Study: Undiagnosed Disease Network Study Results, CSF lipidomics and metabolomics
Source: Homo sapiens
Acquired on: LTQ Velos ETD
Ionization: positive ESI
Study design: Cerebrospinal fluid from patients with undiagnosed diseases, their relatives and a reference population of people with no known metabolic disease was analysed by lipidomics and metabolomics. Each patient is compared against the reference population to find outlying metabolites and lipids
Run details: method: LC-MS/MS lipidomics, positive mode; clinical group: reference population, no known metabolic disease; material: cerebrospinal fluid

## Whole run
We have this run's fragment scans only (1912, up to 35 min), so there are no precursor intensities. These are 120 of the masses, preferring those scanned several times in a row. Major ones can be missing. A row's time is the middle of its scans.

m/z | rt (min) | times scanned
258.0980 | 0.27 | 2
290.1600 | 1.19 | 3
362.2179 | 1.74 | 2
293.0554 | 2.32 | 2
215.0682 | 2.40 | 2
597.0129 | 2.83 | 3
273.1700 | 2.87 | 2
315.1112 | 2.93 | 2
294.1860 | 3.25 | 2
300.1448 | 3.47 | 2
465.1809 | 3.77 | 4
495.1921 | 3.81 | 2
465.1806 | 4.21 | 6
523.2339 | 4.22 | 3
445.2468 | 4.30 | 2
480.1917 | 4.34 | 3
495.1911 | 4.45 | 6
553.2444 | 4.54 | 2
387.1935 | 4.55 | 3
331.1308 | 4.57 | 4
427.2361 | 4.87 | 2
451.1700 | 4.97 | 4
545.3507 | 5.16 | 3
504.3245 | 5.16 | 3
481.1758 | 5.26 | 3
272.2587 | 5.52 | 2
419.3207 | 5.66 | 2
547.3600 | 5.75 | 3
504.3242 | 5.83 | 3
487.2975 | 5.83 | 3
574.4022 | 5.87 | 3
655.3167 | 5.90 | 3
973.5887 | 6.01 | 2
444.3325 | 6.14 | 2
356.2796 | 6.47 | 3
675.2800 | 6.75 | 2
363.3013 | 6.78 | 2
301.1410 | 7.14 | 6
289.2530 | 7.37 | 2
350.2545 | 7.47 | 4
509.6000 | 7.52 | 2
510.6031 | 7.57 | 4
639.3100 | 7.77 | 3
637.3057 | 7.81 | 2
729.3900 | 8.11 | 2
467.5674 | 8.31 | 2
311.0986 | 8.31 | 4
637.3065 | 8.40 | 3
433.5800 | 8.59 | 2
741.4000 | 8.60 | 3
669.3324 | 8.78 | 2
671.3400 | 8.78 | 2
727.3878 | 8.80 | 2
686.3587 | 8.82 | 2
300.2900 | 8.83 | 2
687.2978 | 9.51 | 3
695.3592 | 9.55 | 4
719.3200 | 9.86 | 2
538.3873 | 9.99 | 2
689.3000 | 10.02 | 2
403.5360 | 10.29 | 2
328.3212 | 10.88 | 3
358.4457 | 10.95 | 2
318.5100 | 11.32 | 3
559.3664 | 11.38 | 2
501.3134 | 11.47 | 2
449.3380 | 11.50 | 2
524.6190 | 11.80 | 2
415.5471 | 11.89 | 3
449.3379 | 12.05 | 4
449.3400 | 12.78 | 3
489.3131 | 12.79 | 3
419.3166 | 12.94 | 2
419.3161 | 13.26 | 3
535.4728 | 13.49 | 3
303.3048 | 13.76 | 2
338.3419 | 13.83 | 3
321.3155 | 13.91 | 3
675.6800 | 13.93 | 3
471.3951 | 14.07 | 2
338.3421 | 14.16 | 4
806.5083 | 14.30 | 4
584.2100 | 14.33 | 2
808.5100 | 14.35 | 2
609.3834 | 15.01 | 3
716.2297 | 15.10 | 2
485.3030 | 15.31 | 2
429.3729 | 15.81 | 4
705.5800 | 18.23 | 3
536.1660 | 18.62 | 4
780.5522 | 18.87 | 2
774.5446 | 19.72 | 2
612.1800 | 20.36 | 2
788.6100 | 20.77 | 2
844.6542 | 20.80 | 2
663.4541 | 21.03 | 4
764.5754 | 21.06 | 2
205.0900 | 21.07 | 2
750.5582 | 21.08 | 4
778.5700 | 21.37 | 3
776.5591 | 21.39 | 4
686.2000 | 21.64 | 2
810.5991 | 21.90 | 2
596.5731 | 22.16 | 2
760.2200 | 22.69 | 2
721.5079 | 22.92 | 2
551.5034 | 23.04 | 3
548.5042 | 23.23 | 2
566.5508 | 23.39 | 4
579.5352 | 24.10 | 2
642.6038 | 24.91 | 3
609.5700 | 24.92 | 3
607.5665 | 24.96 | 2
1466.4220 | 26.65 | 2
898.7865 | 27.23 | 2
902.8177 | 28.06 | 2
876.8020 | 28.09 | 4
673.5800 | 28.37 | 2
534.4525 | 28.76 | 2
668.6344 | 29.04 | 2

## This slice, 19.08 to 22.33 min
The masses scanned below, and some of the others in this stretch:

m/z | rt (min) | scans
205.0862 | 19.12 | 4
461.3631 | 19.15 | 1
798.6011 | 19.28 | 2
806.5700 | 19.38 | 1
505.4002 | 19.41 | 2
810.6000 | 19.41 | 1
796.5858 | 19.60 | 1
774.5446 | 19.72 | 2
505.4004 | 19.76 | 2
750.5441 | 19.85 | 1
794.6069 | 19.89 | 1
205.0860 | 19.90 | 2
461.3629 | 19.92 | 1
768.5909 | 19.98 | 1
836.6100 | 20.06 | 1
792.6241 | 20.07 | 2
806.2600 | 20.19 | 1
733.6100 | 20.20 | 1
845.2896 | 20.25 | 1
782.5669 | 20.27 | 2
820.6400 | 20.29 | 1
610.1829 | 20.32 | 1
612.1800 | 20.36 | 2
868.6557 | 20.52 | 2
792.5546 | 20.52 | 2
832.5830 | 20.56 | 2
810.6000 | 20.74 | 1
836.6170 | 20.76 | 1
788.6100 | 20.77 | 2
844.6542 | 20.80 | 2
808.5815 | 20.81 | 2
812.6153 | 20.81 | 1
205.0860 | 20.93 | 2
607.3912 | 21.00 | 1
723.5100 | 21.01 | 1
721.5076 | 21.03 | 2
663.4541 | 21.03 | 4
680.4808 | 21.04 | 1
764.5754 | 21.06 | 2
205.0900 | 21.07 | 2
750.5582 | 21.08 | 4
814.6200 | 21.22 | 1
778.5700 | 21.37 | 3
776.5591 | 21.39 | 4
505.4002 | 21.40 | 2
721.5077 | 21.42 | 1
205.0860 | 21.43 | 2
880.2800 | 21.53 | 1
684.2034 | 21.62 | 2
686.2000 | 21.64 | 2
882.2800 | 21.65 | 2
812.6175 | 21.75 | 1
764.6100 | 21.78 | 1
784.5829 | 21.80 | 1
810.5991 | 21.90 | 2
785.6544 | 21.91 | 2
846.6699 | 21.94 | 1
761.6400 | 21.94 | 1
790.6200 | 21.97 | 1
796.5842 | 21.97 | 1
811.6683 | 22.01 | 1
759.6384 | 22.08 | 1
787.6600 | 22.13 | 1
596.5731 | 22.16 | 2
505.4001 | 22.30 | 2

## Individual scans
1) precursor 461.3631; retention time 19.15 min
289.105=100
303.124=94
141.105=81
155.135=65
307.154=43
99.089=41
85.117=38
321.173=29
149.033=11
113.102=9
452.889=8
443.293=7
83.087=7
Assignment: Ion formula probably C29H49O4+. This scan alone may not settle the call. Much of the strong signal is not assigned to this ion.

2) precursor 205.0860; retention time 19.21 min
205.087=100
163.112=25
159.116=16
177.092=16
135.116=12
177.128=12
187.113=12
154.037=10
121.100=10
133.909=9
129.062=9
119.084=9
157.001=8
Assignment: Ion formula probably C12H13O3+. This scan alone may not settle the call.

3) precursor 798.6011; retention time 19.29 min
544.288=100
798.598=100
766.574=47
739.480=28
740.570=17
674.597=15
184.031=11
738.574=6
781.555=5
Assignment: The ion is C45H85NO8P+. This scan alone may not settle the call.

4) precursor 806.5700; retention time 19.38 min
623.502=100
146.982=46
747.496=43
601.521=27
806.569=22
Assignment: Ion formula probably C44H82NNaO8P+. Class: Glycerophospholipids. This scan alone may not settle the call.
Peaks:
  146.982 = C2H5NaO4P+
  601.521 = C39H69O4+
  747.496 = C41H73NaO8P+
  806.569 = precursor

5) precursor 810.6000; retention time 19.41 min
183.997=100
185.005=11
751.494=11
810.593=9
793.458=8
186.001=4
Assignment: Ion formula probably C46H85NO8P+. Much of the strong signal is not assigned to this ion.

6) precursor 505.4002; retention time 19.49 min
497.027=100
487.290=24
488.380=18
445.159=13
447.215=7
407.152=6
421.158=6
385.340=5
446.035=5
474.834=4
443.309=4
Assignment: Ion formula probably C30H53N2O4+. This scan alone may not settle the call. Much of the strong signal is not assigned to this ion.

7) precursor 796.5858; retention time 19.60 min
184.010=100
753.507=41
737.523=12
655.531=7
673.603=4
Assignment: The ion is C45H83NO8P+. This scan alone may not settle the call.

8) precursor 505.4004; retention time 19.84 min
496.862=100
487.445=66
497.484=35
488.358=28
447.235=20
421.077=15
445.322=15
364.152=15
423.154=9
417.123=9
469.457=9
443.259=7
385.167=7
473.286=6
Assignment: Ion formula probably C30H53N2O4+. This scan alone may not settle the call. Much of the strong signal is not assigned to this ion.

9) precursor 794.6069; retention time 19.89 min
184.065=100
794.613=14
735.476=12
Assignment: The ion is C46H85NO7P+. This scan alone may not settle the call.

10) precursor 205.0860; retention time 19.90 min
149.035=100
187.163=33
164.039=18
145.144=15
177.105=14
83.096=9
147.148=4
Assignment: Ion formula probably C12H13O3+. This scan alone may not settle the call. Much of the strong signal is not assigned to this ion.

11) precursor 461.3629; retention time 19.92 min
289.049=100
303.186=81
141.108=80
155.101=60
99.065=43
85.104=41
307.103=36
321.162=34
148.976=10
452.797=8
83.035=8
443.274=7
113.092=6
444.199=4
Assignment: The ion is C29H49O4+. This scan alone may not settle the call. Much of the strong signal is not assigned to this ion.

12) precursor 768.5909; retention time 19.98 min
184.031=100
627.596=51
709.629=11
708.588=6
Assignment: Ion formula probably C44H83NO7P+.
Peaks:
  627.596 = C42H77NO2+•

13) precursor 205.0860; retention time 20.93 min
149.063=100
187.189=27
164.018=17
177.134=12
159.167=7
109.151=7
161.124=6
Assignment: Ion formula probably C12H13O3+. This scan alone may not settle the call. Much of the strong signal is not assigned to this ion.

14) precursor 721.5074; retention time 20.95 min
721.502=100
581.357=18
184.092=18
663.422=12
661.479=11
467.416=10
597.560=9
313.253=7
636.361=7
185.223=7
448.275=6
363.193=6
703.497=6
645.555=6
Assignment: Mass differences fit H2O to 703.497. No formula scored well. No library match.

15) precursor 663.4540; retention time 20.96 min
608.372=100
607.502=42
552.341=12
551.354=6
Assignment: The ion is C42H64O4P+. This scan alone may not settle the call. Much of the strong signal is not assigned to this ion.

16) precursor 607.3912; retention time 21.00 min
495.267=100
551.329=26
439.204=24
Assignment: Ion C38H56O4P+, likely [M+H]+ of C38H55O4P; structure open.
Chance of each structure for C38H55O4P [M+H]+:
  CC(C)(C)c1ccc(OP(=O)(Oc2ccc(C(C)(C)C)cc2C(C)(C)C)Oc2ccc(C(C)(C)C)cc2C(C)(C)C)cc1 (in silico) (0.16)
  (2-tert-butylphenyl) bis(2,4-ditert-butylphenyl) phosphate, CC(C)(C)c1ccc(OP(=O)(Oc2ccccc2C(C)(C)C)Oc2ccc(C(C)(C)C)cc2C(C)(C)C)c(C(C)(C)C)c1 (0.04)
  something else (0.80)
Peaks:
  439.204 = C26H32O4P+
  495.267 = C30H40O4P+
  551.329 = C34H48O4P+

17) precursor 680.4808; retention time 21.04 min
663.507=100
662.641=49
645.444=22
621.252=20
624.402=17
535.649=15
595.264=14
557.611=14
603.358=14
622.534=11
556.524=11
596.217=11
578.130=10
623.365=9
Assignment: Ion formula probably C42H67NO4P+. This ion alone may not settle the call.

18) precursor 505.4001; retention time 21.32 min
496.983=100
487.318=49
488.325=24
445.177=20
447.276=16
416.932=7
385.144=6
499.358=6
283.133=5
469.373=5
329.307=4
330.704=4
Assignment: Ion formula probably C30H53N2O4+. This scan alone may not settle the call. Much of the strong signal is not assigned to this ion.

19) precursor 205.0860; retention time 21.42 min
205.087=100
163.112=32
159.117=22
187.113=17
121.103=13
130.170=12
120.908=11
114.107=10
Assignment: Ion formula probably C12H13O3+. This scan alone may not settle the call.

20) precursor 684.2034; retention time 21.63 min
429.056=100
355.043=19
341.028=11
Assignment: Reads as siloxane background ion. This scan alone may not settle the call.

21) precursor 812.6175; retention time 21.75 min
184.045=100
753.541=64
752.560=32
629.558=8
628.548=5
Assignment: Ion formula probably C46H87NO8P+. This scan alone may not settle the call.

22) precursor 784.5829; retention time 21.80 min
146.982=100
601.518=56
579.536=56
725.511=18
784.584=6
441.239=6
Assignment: Ion formula probably C42H84NNaO8P+.
Peaks:
  146.982 = C2H5NaO4P+
  441.239 = C21H39NaO6P+
  579.536 = C37H71O4+
  725.511 = C39H75NaO8P+
  784.584 = precursor

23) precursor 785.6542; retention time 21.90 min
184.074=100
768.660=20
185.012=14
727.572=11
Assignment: Ion C45H90N2O6P+, likely [M+H]+ of C45H89N2O6P; structure open. Class: Sphingolipids.
Peaks:
  184.074 = C5H15NO4P+
  185.012 = C6H6N2O3P+

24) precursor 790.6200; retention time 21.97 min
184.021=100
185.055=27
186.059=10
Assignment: Ion formula probably C47H84NO8+.

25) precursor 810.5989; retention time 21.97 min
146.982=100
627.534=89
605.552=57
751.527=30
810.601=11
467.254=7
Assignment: The ion is C44H86NNaO8P+. This scan alone may not settle the call.
Peaks:
  146.982 = C2H5NaO4P+
  467.254 = C23H41NaO6P+
  605.552 = C39H73O4+
  751.527 = C41H77NaO8P+
  810.601 = precursor

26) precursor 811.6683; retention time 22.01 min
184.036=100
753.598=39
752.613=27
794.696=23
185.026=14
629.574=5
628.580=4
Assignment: Ion formula probably C47H92N2O6P+. This scan alone may not settle the call.

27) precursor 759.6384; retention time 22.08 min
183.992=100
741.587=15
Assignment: Probably PE-Cer 41:1;O2, C43H87N2O6P, as [M+H]+. This scan alone may not settle the call.
Peaks:
  183.992 = C7H5O4P+•

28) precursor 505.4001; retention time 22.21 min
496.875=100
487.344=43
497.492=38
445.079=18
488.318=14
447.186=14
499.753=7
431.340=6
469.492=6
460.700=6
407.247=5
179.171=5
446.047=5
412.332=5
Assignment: Ion formula probably C30H53N2O4+. This scan alone may not settle the call. Much of the strong signal is not assigned to this ion.

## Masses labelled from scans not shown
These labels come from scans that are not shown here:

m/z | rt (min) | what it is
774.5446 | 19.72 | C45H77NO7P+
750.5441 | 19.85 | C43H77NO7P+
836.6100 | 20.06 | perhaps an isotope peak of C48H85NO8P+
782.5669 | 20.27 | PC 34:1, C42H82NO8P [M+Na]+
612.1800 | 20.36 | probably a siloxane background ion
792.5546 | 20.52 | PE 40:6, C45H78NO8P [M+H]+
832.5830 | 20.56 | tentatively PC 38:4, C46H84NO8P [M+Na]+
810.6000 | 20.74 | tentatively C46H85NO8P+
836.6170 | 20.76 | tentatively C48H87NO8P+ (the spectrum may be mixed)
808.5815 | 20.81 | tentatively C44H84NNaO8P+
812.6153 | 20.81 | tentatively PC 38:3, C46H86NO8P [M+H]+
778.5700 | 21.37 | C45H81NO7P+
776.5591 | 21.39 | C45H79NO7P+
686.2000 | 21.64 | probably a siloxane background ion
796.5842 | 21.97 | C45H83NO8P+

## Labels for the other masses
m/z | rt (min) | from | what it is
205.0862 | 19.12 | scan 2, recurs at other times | tentatively C12H13O3+ (perhaps background, or a peak's tail)
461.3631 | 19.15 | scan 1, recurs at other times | tentatively C29H49O4+ (the spectrum may be mixed) (perhaps background, or a peak's tail)
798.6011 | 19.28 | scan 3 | probably C45H85NO8P+
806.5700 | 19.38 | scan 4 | tentatively C44H82NNaO8P+
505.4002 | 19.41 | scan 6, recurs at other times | tentatively C30H53N2O4+ (the spectrum may be mixed) (perhaps background, or a peak's tail)
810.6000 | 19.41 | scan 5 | tentatively C46H85NO8P+ (the spectrum may be mixed)
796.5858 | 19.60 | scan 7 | probably C45H83NO8P+
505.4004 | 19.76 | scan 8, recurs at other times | tentatively C30H53N2O4+ (the spectrum may be mixed) (perhaps background, or a peak's tail)
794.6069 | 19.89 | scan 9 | probably C46H85NO7P+
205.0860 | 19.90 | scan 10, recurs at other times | tentatively C12H13O3+ (the spectrum may be mixed) (perhaps background, or a peak's tail)
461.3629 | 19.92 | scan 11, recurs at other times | probably C29H49O4+ (the spectrum may be mixed) (perhaps background, or a peak's tail)
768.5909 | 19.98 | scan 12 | tentatively C44H83NO7P+
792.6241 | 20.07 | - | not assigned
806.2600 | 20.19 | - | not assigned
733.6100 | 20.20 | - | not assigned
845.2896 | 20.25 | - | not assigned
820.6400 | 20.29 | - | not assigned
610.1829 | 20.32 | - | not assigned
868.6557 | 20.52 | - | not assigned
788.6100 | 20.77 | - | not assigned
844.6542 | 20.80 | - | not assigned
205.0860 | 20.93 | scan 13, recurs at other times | tentatively C12H13O3+ (the spectrum may be mixed) (perhaps background, or a peak's tail)
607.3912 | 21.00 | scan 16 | probably C38H55O4P [M+H]+
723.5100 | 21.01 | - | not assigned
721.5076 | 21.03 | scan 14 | not assigned
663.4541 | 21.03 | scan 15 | probably C42H64O4P+ (the spectrum may be mixed)
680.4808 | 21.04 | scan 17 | tentatively C42H67NO4P+
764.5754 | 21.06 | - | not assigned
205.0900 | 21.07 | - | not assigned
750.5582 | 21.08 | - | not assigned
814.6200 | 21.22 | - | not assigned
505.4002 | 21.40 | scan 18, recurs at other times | tentatively C30H53N2O4+ (the spectrum may be mixed) (perhaps background, or a peak's tail)
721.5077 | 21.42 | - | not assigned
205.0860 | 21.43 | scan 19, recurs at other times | tentatively C12H13O3+ (perhaps background, or a peak's tail)
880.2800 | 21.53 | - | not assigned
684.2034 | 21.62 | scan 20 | probably a siloxane background ion
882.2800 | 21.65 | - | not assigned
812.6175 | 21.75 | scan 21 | tentatively C46H87NO8P+
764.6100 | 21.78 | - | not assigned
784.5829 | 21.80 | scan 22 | tentatively C42H84NNaO8P+
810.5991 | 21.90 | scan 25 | probably C44H86NNaO8P+
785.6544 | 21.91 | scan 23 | probably C45H89N2O6P [M+H]+
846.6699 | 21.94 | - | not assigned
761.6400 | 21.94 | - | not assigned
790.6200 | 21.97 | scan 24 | tentatively C47H84NO8+
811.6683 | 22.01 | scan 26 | tentatively C47H92N2O6P+
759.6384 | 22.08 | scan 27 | likely PE-Cer 41:1;O2, C43H87N2O6P [M+H]+
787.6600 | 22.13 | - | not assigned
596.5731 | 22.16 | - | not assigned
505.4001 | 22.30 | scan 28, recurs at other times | tentatively C30H53N2O4+ (the spectrum may be mixed) (perhaps background, or a peak's tail)